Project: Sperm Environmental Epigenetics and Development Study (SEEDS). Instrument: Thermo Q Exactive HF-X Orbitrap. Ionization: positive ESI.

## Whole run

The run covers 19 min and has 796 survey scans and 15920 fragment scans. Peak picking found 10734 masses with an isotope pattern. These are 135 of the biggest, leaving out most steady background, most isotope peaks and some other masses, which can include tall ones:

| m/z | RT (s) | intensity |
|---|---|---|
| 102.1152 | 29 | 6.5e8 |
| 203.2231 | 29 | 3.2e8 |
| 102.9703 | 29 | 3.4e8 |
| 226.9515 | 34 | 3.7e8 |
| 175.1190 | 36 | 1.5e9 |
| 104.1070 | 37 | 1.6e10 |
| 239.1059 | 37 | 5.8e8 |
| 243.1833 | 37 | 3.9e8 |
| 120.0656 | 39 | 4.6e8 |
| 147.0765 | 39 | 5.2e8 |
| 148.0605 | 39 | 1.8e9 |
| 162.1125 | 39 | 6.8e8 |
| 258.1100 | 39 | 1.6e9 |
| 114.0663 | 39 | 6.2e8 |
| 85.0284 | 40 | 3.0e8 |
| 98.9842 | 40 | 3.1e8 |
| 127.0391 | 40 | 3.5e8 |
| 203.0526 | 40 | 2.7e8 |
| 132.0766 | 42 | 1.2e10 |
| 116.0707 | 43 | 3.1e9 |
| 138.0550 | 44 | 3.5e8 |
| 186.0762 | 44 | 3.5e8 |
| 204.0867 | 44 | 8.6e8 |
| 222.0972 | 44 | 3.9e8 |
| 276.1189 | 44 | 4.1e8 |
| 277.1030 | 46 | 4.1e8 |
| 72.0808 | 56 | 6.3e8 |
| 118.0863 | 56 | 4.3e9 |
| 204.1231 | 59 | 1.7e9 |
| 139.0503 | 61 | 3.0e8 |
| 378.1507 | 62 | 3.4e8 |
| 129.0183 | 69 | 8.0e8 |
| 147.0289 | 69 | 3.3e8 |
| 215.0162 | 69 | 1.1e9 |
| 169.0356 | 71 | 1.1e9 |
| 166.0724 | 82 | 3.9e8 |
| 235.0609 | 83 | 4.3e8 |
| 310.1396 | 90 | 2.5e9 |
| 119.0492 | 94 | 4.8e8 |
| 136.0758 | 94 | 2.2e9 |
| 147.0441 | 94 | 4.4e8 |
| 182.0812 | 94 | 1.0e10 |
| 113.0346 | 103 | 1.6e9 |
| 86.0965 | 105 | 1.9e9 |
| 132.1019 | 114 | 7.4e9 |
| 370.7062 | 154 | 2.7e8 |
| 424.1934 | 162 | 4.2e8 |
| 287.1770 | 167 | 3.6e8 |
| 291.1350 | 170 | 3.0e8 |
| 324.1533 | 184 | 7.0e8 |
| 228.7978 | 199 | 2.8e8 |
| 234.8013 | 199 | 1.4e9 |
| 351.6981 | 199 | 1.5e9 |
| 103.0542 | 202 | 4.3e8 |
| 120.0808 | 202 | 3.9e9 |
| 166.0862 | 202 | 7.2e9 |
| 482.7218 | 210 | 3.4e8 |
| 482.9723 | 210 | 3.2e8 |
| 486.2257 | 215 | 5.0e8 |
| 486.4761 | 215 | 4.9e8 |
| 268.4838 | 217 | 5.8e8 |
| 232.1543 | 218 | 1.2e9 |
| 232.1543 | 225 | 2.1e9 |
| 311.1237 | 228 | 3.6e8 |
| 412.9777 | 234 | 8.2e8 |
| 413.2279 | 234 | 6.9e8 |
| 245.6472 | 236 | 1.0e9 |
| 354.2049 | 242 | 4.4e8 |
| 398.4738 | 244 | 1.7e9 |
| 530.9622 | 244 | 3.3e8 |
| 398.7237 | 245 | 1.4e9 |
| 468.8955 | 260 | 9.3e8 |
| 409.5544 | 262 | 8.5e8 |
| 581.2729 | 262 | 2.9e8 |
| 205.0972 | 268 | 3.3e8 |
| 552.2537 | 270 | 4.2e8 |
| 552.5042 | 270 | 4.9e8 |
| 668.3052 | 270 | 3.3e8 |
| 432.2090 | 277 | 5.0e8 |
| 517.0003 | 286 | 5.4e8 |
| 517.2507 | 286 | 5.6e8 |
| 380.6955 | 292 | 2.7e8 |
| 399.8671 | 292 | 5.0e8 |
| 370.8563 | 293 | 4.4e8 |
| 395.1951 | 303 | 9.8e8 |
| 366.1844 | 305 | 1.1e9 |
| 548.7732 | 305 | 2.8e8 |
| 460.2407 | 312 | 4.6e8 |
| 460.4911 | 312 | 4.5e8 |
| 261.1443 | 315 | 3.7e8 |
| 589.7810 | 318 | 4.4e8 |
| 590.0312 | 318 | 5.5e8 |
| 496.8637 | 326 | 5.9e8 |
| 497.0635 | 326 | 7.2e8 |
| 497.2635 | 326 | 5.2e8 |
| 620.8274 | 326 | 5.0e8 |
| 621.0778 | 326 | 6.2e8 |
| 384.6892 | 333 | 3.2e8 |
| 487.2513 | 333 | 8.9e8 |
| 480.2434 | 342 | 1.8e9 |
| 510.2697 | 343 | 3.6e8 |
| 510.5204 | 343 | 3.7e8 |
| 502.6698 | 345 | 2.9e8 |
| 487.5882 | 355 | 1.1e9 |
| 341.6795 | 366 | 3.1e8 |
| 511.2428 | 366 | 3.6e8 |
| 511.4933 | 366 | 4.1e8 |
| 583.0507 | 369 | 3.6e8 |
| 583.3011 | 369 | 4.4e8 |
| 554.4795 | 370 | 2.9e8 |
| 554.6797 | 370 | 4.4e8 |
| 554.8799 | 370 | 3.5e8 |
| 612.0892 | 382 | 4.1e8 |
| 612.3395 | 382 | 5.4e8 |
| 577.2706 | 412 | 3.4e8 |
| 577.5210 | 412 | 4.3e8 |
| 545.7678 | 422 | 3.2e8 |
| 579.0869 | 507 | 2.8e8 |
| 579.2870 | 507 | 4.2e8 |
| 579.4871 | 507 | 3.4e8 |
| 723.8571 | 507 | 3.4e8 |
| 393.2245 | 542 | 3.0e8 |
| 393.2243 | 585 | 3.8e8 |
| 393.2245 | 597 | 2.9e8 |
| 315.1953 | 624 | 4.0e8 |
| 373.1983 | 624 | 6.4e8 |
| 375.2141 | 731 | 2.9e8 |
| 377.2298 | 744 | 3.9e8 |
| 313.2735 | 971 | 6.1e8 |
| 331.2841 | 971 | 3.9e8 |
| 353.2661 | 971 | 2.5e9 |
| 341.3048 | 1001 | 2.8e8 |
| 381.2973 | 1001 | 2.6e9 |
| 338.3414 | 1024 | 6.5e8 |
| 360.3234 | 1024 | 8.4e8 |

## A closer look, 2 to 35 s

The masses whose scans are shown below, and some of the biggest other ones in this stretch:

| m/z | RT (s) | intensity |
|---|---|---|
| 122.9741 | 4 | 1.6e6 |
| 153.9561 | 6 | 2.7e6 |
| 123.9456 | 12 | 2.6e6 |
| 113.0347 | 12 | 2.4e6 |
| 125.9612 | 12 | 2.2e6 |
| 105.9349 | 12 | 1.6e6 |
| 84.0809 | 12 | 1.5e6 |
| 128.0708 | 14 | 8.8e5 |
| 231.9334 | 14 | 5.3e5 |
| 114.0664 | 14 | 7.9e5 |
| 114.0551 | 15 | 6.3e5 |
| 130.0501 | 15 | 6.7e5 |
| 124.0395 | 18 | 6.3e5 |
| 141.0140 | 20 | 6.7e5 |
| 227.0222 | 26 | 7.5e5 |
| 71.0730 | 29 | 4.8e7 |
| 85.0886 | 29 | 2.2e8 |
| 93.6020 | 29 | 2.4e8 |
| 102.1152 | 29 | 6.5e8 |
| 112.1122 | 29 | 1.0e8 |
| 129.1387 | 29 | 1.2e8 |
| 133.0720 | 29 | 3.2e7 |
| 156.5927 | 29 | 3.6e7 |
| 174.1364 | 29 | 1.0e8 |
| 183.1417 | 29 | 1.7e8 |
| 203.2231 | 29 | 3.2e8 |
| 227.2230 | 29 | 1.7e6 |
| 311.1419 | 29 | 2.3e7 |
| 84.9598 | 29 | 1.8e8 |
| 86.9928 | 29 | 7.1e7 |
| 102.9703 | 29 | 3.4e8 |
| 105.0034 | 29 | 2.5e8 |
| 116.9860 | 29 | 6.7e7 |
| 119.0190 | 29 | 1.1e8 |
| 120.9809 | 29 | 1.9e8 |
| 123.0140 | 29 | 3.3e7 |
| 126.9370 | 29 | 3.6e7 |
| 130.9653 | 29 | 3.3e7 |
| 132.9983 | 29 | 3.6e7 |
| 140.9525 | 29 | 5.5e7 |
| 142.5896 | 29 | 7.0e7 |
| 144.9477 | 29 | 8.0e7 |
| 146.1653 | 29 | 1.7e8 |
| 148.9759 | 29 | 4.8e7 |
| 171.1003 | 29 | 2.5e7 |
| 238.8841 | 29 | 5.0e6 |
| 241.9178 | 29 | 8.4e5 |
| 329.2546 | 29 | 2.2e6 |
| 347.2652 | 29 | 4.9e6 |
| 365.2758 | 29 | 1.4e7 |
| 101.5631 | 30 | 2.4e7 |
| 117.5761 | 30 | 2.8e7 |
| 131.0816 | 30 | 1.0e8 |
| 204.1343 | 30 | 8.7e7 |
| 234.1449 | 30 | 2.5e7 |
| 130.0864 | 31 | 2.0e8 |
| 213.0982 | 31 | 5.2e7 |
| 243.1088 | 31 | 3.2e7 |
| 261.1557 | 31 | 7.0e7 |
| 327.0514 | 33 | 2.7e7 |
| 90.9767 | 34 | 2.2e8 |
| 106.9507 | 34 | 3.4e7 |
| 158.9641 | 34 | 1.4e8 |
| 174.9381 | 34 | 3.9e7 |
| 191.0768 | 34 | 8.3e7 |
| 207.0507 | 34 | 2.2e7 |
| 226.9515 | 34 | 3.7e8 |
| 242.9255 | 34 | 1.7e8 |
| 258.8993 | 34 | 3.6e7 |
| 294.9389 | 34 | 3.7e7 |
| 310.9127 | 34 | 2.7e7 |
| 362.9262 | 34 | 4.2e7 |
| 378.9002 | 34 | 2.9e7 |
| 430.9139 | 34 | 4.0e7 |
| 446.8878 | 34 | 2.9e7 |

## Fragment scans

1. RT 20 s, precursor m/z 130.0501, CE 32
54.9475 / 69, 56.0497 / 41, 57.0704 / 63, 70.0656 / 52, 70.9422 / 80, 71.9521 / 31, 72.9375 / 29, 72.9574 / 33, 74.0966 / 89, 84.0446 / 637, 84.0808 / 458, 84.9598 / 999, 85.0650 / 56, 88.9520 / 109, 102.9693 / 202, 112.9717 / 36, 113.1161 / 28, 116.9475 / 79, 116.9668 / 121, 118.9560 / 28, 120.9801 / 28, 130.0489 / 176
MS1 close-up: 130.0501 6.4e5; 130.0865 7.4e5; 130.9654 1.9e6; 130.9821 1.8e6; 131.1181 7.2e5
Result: Composition C5H8NO3+; not identified further. Much of the strong signal is not assigned to this ion. The spectrum may be mixed.

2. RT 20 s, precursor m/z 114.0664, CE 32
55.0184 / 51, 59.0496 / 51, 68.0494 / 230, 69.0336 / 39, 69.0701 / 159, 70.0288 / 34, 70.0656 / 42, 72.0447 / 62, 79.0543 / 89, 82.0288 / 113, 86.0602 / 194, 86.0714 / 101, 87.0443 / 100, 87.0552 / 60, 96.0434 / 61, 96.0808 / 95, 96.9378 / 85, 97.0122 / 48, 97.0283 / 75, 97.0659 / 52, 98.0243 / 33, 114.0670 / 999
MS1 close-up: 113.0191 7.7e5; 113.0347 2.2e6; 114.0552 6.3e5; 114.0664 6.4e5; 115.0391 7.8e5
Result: Composition C4H8N3O+; not identified further. The spectrum may be mixed.

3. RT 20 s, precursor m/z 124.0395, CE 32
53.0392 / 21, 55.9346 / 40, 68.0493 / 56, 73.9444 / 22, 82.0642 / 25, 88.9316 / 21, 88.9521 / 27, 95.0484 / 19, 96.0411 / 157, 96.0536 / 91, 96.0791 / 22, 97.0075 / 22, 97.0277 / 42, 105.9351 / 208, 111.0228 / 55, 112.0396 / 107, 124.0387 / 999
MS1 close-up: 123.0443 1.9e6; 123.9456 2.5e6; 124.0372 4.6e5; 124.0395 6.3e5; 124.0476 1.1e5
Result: Best ion formula, uncertain: C6H6NO2+. The call may need more than this one scan. The spectrum may be mixed.

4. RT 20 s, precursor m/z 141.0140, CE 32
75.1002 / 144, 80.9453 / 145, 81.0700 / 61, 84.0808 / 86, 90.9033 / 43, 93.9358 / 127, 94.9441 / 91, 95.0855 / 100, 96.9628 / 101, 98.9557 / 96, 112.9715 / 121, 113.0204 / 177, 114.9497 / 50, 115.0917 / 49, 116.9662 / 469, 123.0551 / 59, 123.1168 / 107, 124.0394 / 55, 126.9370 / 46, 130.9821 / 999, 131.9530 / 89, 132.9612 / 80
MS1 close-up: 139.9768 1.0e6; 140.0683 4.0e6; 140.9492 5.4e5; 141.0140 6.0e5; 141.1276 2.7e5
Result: Likely inorganic or metal-containing ion. The spectrum may be mixed.

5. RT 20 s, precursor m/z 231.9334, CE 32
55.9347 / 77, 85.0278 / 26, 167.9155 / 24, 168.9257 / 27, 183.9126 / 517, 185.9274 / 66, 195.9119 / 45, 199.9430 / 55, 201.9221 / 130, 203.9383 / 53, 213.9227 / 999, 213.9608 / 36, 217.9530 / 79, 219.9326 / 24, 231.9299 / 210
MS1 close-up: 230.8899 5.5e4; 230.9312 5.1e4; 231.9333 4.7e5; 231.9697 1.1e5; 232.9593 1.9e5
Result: Likely inorganic or metal-containing ion.

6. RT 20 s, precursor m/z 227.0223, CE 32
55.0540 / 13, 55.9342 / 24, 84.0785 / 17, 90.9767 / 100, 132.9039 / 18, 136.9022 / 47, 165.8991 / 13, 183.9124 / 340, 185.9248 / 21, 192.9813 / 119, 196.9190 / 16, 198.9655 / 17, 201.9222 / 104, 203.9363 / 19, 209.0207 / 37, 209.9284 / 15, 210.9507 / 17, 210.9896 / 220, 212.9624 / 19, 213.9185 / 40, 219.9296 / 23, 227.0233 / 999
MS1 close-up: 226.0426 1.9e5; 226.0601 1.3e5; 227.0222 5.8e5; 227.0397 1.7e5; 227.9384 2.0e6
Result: Likely inorganic or metal-containing ion.

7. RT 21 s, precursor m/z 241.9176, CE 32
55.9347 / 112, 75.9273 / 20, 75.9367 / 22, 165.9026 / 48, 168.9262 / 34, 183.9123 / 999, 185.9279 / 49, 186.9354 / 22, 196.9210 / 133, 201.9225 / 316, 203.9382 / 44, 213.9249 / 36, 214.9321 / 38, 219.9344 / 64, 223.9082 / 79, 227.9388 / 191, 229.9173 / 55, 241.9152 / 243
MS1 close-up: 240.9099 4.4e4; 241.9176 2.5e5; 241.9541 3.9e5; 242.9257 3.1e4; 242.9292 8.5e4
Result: Likely inorganic or metal-containing ion. The spectrum may be mixed.

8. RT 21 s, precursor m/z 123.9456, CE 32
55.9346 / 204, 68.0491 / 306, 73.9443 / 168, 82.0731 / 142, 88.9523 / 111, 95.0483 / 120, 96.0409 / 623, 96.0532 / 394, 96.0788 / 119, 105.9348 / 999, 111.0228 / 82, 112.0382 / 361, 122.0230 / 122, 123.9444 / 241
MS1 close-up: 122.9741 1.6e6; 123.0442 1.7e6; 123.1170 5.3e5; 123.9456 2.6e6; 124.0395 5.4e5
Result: Likely iron adduct ion: FeH4O4+.

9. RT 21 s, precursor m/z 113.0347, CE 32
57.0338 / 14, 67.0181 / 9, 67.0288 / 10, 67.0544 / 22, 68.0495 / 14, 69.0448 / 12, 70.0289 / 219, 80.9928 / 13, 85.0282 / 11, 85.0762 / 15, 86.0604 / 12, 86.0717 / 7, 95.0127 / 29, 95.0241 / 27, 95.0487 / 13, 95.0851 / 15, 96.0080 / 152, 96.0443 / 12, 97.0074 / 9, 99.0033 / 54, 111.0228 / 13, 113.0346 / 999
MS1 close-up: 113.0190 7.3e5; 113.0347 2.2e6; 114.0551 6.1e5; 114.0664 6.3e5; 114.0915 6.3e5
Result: Tentatively Uracil, O=c1cc[nH]c(=O)[nH]1 (C4H4N2O2, [M+H]+). The spectrum may be mixed.
Ranked candidates for C4H4N2O2 [M+H]+: Uracil, O=c1cc[nH]c(=O)[nH]1 (67%); other (33%)
Peaks: 57.0338 C3H5O+ (loss of CN2O); 67.0288 C3H3N2+ (loss of CH2O2); 69.0448 C3H5N2+ (loss of CO2); 70.0289 C3H4NO+ (loss of HNCO); 95.0241 C4H3N2O+ (loss of H2O); 96.0080 C4H2NO2+ (loss of NH3); 113.0346 precursor

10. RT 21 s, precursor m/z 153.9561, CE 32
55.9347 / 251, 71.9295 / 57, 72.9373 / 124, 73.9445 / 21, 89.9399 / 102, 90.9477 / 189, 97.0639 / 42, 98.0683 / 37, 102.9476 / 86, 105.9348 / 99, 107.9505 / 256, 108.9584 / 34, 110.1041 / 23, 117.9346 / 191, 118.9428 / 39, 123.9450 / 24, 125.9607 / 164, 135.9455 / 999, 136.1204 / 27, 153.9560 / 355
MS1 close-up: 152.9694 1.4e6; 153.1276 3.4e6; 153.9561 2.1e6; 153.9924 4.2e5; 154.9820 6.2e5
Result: Likely iron adduct ion: FeC2H5NO2Na+.

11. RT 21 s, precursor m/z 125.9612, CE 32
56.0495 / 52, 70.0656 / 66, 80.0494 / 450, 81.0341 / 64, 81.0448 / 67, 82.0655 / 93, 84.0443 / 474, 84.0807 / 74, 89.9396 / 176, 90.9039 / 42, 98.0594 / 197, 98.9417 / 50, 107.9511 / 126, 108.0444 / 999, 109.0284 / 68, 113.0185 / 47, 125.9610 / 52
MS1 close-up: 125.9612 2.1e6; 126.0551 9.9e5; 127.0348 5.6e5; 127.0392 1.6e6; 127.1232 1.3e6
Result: Losses from the precursor: H2O to 107.9511, 2 H2O to 89.9396. No confident formula. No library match.

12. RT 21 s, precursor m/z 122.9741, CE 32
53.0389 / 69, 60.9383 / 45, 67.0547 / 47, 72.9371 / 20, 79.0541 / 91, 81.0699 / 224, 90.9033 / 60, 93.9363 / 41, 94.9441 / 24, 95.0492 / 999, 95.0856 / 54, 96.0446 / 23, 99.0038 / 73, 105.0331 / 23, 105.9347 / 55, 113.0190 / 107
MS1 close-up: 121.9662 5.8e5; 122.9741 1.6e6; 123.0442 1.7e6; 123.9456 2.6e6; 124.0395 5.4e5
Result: No confident formula. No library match. The spectrum may be mixed.

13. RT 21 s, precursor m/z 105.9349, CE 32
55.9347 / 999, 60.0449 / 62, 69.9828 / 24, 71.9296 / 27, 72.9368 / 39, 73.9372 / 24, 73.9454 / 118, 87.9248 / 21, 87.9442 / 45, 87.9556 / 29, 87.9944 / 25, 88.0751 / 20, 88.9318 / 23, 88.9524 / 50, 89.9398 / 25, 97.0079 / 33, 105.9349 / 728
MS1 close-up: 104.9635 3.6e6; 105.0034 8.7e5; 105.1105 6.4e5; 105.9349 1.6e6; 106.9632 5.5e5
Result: Likely inorganic or metal-containing ion.

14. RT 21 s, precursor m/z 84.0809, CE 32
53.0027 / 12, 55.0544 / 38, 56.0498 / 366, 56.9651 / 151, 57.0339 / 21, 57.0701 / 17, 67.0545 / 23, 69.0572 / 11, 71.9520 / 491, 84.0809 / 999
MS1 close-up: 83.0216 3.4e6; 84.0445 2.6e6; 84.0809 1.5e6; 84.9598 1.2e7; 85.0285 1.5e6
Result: Composition C5H10N+; not identified further. A better scan would help confirm this. The spectrum may be mixed.

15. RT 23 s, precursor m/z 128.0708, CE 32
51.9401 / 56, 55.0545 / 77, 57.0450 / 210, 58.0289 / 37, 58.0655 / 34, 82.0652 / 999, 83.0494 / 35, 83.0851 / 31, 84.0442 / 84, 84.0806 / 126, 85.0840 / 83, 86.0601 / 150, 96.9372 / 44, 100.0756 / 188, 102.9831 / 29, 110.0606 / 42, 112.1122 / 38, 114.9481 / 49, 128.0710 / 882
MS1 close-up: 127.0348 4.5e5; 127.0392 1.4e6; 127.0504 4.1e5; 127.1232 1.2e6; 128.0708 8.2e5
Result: Composition C6H10NO2+; not identified further. Likely class: Carboxylic acids and derivatives.
Ranked candidates: 2,3,4,5-tetrahydropyridine-2-carboxylic acid, O=C(O)C1CCCC=N1 as [M+H]+ (12%); O=C(O)C1CCC(O)CN1 as [M+H-H2O]+ (6%); Allysine, NC(CCCC=O)C(=O)O as [M+H-H2O]+ (4%); other (78%)
Peaks: 55.0545 C4H7+ (loss of C2H3NO2); 82.0652 C5H8N+ (loss of CH2O2); 84.0442 C4H6NO+ (loss of C2H4O); 84.0806 C5H10N+ (loss of CO2); 86.0601 C4H8NO+ (loss of C2H2O); 100.0756 C5H10NO+ (loss of CO); 110.0606 C6H8NO+ (loss of H2O); 128.0710 precursor

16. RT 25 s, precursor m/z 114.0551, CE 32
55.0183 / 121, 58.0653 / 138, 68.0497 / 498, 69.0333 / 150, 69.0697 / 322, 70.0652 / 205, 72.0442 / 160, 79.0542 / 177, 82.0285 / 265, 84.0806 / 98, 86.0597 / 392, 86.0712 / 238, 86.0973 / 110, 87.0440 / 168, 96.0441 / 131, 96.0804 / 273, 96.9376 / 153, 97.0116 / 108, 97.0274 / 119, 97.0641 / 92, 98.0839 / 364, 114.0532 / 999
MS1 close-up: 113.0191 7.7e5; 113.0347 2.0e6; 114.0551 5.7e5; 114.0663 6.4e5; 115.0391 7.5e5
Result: C5H8NO2+; most likely C5H7NO2 as [M+H]+. No structure assigned.
Peaks: 55.0183 C3H3O+ (loss of C2H5NO); 58.0653 C3H8N+ (loss of C2O2); 68.0497 C4H6N+ (loss of CH2O2); 69.0333 C4H5O+ (loss of CH3NO); 70.0652 C4H8N+ (loss of CO2); 72.0442 C3H6NO+ (loss of C2H2O); 82.0285 C4H4NO+ (loss of CH4O); 86.0597 C4H8NO+ (loss of CO); 87.0440 C4H7O2+ (loss of HCN); 96.0441 C5H6NO+ (loss of H2O)

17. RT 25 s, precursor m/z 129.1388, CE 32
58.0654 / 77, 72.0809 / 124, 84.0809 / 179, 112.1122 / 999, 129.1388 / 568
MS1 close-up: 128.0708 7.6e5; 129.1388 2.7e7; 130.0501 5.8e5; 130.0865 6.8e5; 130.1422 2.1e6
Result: Composition C7H17N2+; not identified further. Likely class: Organonitrogen compounds. May be an in-source fragment.
Peaks: 58.0654 C3H8N+ (loss of C4H9N); 72.0809 C4H10N+ (loss of C3H7N); 84.0809 C5H10N+ (loss of C2H7N); 112.1122 C7H14N+ (loss of NH3); 129.1388 precursor

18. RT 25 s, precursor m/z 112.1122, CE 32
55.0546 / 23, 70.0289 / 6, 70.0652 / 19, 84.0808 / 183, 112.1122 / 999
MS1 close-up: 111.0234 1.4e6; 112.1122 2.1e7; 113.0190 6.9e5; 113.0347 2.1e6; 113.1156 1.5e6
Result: Elutes with scan 17, which has this ion among its fragments, so it may be a piece formed before the scan. From this scan alone: Composition C7H14N+; not identified further. May be an in-source fragment.
Peaks: 55.0546 C4H7+ (loss of C3H7N); 70.0652 C4H8N+ (loss of C3H6); 84.0808 C5H10N+ (loss of C2H4); 112.1122 precursor

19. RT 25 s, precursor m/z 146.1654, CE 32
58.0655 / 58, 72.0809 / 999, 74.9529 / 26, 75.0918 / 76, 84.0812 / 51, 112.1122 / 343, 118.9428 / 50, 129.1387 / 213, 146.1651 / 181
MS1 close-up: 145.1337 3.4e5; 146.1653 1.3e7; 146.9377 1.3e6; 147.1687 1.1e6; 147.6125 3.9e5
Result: Neutral formula C7H19N3 ([M+H]+); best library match spermidine, SMILES NCCCCNCCCN. Class: Organic nitrogen compounds > Organonitrogen compounds.
Peaks: 58.0655 C3H8N+ (loss of C4H12N2); 72.0809 C4H10N+ (loss of C3H10N2); 75.0918 C3H11N2+ (loss of C4H9N); 129.1387 C7H17N2+ (loss of NH3); 146.1651 precursor

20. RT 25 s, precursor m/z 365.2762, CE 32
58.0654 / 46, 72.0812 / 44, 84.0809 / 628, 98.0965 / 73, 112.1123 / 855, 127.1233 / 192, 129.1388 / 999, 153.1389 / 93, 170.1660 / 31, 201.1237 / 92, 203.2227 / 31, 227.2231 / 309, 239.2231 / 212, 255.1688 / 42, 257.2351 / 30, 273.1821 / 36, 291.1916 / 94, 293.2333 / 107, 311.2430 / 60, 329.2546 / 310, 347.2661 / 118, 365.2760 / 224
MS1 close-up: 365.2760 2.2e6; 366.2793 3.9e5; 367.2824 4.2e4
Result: C16H37N4O5+; most likely C16H36N4O5 as [M+H]+. No structure assigned. Likely class: Organooxygen compounds.
Peaks: 58.0654 C3H8N+; 72.0812 C4H10N+; 84.0809 C5H10N+; 98.0965 C6H12N+; 112.1123 C7H14N+; 127.1233 C7H15N2+; 129.1388 C7H17N2+; 153.1389 C9H17N2+; 227.2231 C12H27N4+; 239.2231 C13H27N4+; 291.1916 C13H27N2O5+ (loss of C3H10N2); 329.2546 C16H33N4O3+ (loss of 2 H2O); 347.2661 C16H35N4O4+ (loss of H2O); 365.2760 precursor

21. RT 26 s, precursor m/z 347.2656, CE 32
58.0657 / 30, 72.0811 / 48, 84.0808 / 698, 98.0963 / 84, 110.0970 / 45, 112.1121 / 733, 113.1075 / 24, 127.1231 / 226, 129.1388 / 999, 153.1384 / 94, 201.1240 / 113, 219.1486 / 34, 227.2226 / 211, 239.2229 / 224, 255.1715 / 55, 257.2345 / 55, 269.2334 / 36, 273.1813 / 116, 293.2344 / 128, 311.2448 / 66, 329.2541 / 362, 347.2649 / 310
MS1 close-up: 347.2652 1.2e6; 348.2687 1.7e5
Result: Comes out with scan 20, and together they fit one molecule, C16H36N4O5, as [M+H]+ there and [M+H-H2O]+ here. That would make the ion C16H35N4O4+.
Ranked candidates for C16H34N4O4 [M+H]+: OCC(O)C(O)C(O)C1=NCCCNCCCCNCCCNC1 (in silico) (15%); other (85%)
Peaks: 72.0811 C4H10N+; 84.0808 C5H10N+; 98.0963 C6H12N+; 110.0970 C7H12N+; 112.1121 C7H14N+; 127.1231 C7H15N2+; 129.1388 C7H17N2+; 153.1384 C9H17N2+; 201.1240 C9H17N2O3+; 227.2226 C12H27N4+; 239.2229 C13H27N4+; 255.1715 C13H23N2O3+; 257.2345 C13H29N4O+ (loss of C3H6O3); 273.1813 C13H25N2O4+ (loss of C3H10N2); 293.2344 C16H29N4O+ (loss of 3 H2O); 311.2448 C16H31N4O2+ (loss of 2 H2O); 329.2541 C16H33N4O3+ (loss of H2O); 347.2649 precursor

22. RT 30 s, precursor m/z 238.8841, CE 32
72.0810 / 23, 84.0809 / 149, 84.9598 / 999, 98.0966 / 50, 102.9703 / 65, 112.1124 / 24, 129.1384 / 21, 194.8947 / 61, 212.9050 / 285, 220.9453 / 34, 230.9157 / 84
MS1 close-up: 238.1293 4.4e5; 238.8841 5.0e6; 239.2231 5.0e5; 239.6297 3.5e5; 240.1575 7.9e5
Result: Likely inorganic or metal-containing ion.

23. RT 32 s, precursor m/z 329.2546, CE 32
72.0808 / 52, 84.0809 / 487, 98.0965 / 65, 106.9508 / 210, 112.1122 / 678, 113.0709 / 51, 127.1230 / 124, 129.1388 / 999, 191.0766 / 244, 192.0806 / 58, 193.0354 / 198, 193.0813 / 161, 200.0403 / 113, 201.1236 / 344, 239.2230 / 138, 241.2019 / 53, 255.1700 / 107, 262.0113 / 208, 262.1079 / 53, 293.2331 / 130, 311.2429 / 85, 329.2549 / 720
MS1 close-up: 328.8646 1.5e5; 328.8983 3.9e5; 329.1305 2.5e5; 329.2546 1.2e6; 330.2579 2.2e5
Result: Appears at about the same time as scan 20, and together they fit one molecule, C16H36N4O5, as [M+H]+ there and [M+H-2H2O]+ here. So this ion is probably C16H33N4O3+.
Peaks: 72.0808 C4H10N+; 84.0809 C5H10N+; 98.0965 C6H12N+; 112.1122 C7H14N+; 113.0709 C5H9N2O+; 127.1230 C7H15N2+; 129.1388 C7H17N2+; 201.1236 C9H17N2O3+; 239.2230 C13H27N4+ (loss of C3H6O3); 241.2019 C12H25N4O+ (loss of C4H8O2); 255.1700 C13H23N2O3+ (loss of C3H10N2); 293.2331 C16H29N4O+ (loss of 2 H2O); 329.2549 precursor

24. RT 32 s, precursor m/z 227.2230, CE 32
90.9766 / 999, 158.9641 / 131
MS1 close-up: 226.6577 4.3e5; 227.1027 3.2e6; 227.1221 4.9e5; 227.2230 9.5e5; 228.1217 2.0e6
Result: Elutes with scan 20, whose fragments include this mass, so it may be a piece formed before the scan. Going by this scan only: Composition C12H27N4+; not identified further. A better scan would help confirm this. Much of the strong signal is not assigned to this ion. The spectrum may be mixed.

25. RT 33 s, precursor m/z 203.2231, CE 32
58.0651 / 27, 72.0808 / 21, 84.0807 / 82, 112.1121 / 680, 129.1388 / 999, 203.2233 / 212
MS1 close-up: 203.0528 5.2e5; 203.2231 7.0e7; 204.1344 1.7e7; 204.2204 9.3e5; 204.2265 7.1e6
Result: Composition C10H27N4+; not identified further. Likely class: Organonitrogen compounds.
Peaks: 84.0807 C5H10N+; 129.1388 C7H17N2+ (loss of C3H10N2); 203.2233 precursor

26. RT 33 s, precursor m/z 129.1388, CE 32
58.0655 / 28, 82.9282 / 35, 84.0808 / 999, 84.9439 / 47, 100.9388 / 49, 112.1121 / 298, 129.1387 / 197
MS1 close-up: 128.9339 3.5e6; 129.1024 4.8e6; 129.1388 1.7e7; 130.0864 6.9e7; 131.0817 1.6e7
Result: Elutes with scan 19, and the two masses fit one molecule, C7H19N3, as [M+H]+ there and [M+H-NH3]+ here. The ion is then C7H17N2+.
Peaks: 84.0808 C5H10N+ (loss of C2H7N); 112.1121 C7H14N+ (loss of NH3); 129.1387 precursor

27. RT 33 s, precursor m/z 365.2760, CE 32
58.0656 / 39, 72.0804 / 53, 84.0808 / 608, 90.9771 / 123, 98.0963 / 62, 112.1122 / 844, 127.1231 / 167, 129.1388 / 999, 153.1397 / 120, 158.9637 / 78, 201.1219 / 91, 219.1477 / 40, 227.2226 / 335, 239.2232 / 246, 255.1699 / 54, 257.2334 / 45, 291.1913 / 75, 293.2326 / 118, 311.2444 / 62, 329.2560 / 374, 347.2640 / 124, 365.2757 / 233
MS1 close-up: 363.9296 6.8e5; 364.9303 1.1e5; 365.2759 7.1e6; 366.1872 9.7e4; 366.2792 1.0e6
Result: C16H37N4O5+; most likely C16H36N4O5 as [M+H]+. No structure assigned. Likely class: Organooxygen compounds.
Peaks: 72.0804 C4H10N+; 84.0808 C5H10N+; 98.0963 C6H12N+; 112.1122 C7H14N+; 127.1231 C7H15N2+; 129.1388 C7H17N2+; 153.1397 C9H17N2+; 227.2226 C12H27N4+; 239.2232 C13H27N4+; 255.1699 C13H23N2O3+; 257.2334 C13H29N4O+; 291.1913 C13H27N2O5+ (loss of C3H10N2); 311.2444 C16H31N4O2+ (loss of 3 H2O); 329.2560 C16H33N4O3+ (loss of 2 H2O); 365.2757 precursor

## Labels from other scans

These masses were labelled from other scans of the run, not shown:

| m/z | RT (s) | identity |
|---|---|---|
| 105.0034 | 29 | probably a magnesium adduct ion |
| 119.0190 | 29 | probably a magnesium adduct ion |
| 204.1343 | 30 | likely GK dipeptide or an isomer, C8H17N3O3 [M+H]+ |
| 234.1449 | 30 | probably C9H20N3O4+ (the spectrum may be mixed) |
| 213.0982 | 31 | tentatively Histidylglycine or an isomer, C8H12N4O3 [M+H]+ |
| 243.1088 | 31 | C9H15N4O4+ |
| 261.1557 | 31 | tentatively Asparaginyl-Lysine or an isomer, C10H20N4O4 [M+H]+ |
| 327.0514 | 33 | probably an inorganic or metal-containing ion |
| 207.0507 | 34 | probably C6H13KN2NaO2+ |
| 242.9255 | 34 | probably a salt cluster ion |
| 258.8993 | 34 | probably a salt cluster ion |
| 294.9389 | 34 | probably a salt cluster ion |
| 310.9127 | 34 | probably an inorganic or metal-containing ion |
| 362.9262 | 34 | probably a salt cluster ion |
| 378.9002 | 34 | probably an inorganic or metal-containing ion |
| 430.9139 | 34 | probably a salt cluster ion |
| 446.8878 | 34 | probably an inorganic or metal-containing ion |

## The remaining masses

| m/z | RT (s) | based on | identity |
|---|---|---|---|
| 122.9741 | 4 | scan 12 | not assigned |
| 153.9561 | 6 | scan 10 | probably an iron adduct ion |
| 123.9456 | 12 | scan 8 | probably an iron adduct ion |
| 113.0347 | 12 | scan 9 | tentatively Uracil, C4H4N2O2 [M+H]+ (the spectrum may be mixed) |
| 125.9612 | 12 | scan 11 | not assigned |
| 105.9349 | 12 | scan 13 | probably an inorganic or metal-containing ion |
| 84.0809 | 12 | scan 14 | probably C5H10N+ (the spectrum may be mixed) |
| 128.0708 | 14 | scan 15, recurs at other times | C6H10NO2+ (perhaps background, or a peak's tail) |
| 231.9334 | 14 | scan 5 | probably an inorganic or metal-containing ion |
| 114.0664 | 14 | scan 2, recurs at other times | probably C4H8N3O+ (the spectrum may be mixed) (perhaps background, or a peak's tail) |
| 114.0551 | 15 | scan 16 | probably C5H7NO2 [M+H]+ |
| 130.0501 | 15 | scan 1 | probably C5H8NO3+ (the spectrum may be mixed) |
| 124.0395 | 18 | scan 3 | tentatively C6H6NO2+ (the spectrum may be mixed) |
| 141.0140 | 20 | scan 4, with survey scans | probably an isotope peak of 139.0183 |
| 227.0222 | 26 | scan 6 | probably an inorganic or metal-containing ion |
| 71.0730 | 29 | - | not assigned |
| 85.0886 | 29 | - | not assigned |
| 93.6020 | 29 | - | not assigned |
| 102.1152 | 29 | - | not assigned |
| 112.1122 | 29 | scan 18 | C7H14N+ |
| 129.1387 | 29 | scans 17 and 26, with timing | probably [M+H-NH3]+ of the molecule that gives 146.1653 (putatively spermidine) |
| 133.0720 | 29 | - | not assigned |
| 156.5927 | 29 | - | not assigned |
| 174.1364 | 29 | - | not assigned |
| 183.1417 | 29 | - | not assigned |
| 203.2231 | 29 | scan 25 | C10H27N4+ |
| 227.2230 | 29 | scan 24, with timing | C12H27N4+, probably an in-source fragment of the molecule that gives 365.2758 (C16H36N4O5) |
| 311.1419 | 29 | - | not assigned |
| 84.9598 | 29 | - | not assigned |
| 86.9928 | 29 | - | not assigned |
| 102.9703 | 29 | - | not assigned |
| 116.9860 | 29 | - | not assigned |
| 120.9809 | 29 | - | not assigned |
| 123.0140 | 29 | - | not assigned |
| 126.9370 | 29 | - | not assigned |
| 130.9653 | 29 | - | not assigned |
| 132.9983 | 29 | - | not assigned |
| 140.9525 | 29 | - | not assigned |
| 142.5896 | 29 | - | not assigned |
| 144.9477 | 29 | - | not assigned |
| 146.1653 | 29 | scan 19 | putatively spermidine, C7H19N3 [M+H]+ |
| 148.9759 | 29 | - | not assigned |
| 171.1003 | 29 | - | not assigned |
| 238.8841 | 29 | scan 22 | probably an inorganic or metal-containing ion |
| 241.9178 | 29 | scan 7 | probably an inorganic or metal-containing ion |
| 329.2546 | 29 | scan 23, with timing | probably [M+H-2H2O]+ of the molecule that gives 365.2758 (C16H36N4O5) |
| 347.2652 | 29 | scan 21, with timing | probably [M+H-H2O]+ of the molecule that gives 365.2758 (C16H36N4O5) |
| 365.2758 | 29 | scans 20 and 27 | probably C16H36N4O5 [M+H]+ |
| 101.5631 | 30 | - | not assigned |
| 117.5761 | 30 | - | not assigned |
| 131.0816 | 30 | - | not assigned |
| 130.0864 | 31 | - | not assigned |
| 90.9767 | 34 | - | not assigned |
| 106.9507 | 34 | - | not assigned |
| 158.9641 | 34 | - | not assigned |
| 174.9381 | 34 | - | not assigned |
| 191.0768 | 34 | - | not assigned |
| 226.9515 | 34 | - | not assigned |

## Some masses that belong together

- At 29 s, 2 masses probably come from one molecule, putatively spermidine (C7H19N3): 146.1653 [M+H]+ and 129.1387 [M+H-NH3]+.
- At 29 s, 4 masses probably come from one molecule, C16H36N4O5: 365.2758 [M+H]+, 347.2652 [M+H-H2O]+, 329.2546 [M+H-2H2O]+ and 227.2230 fragment.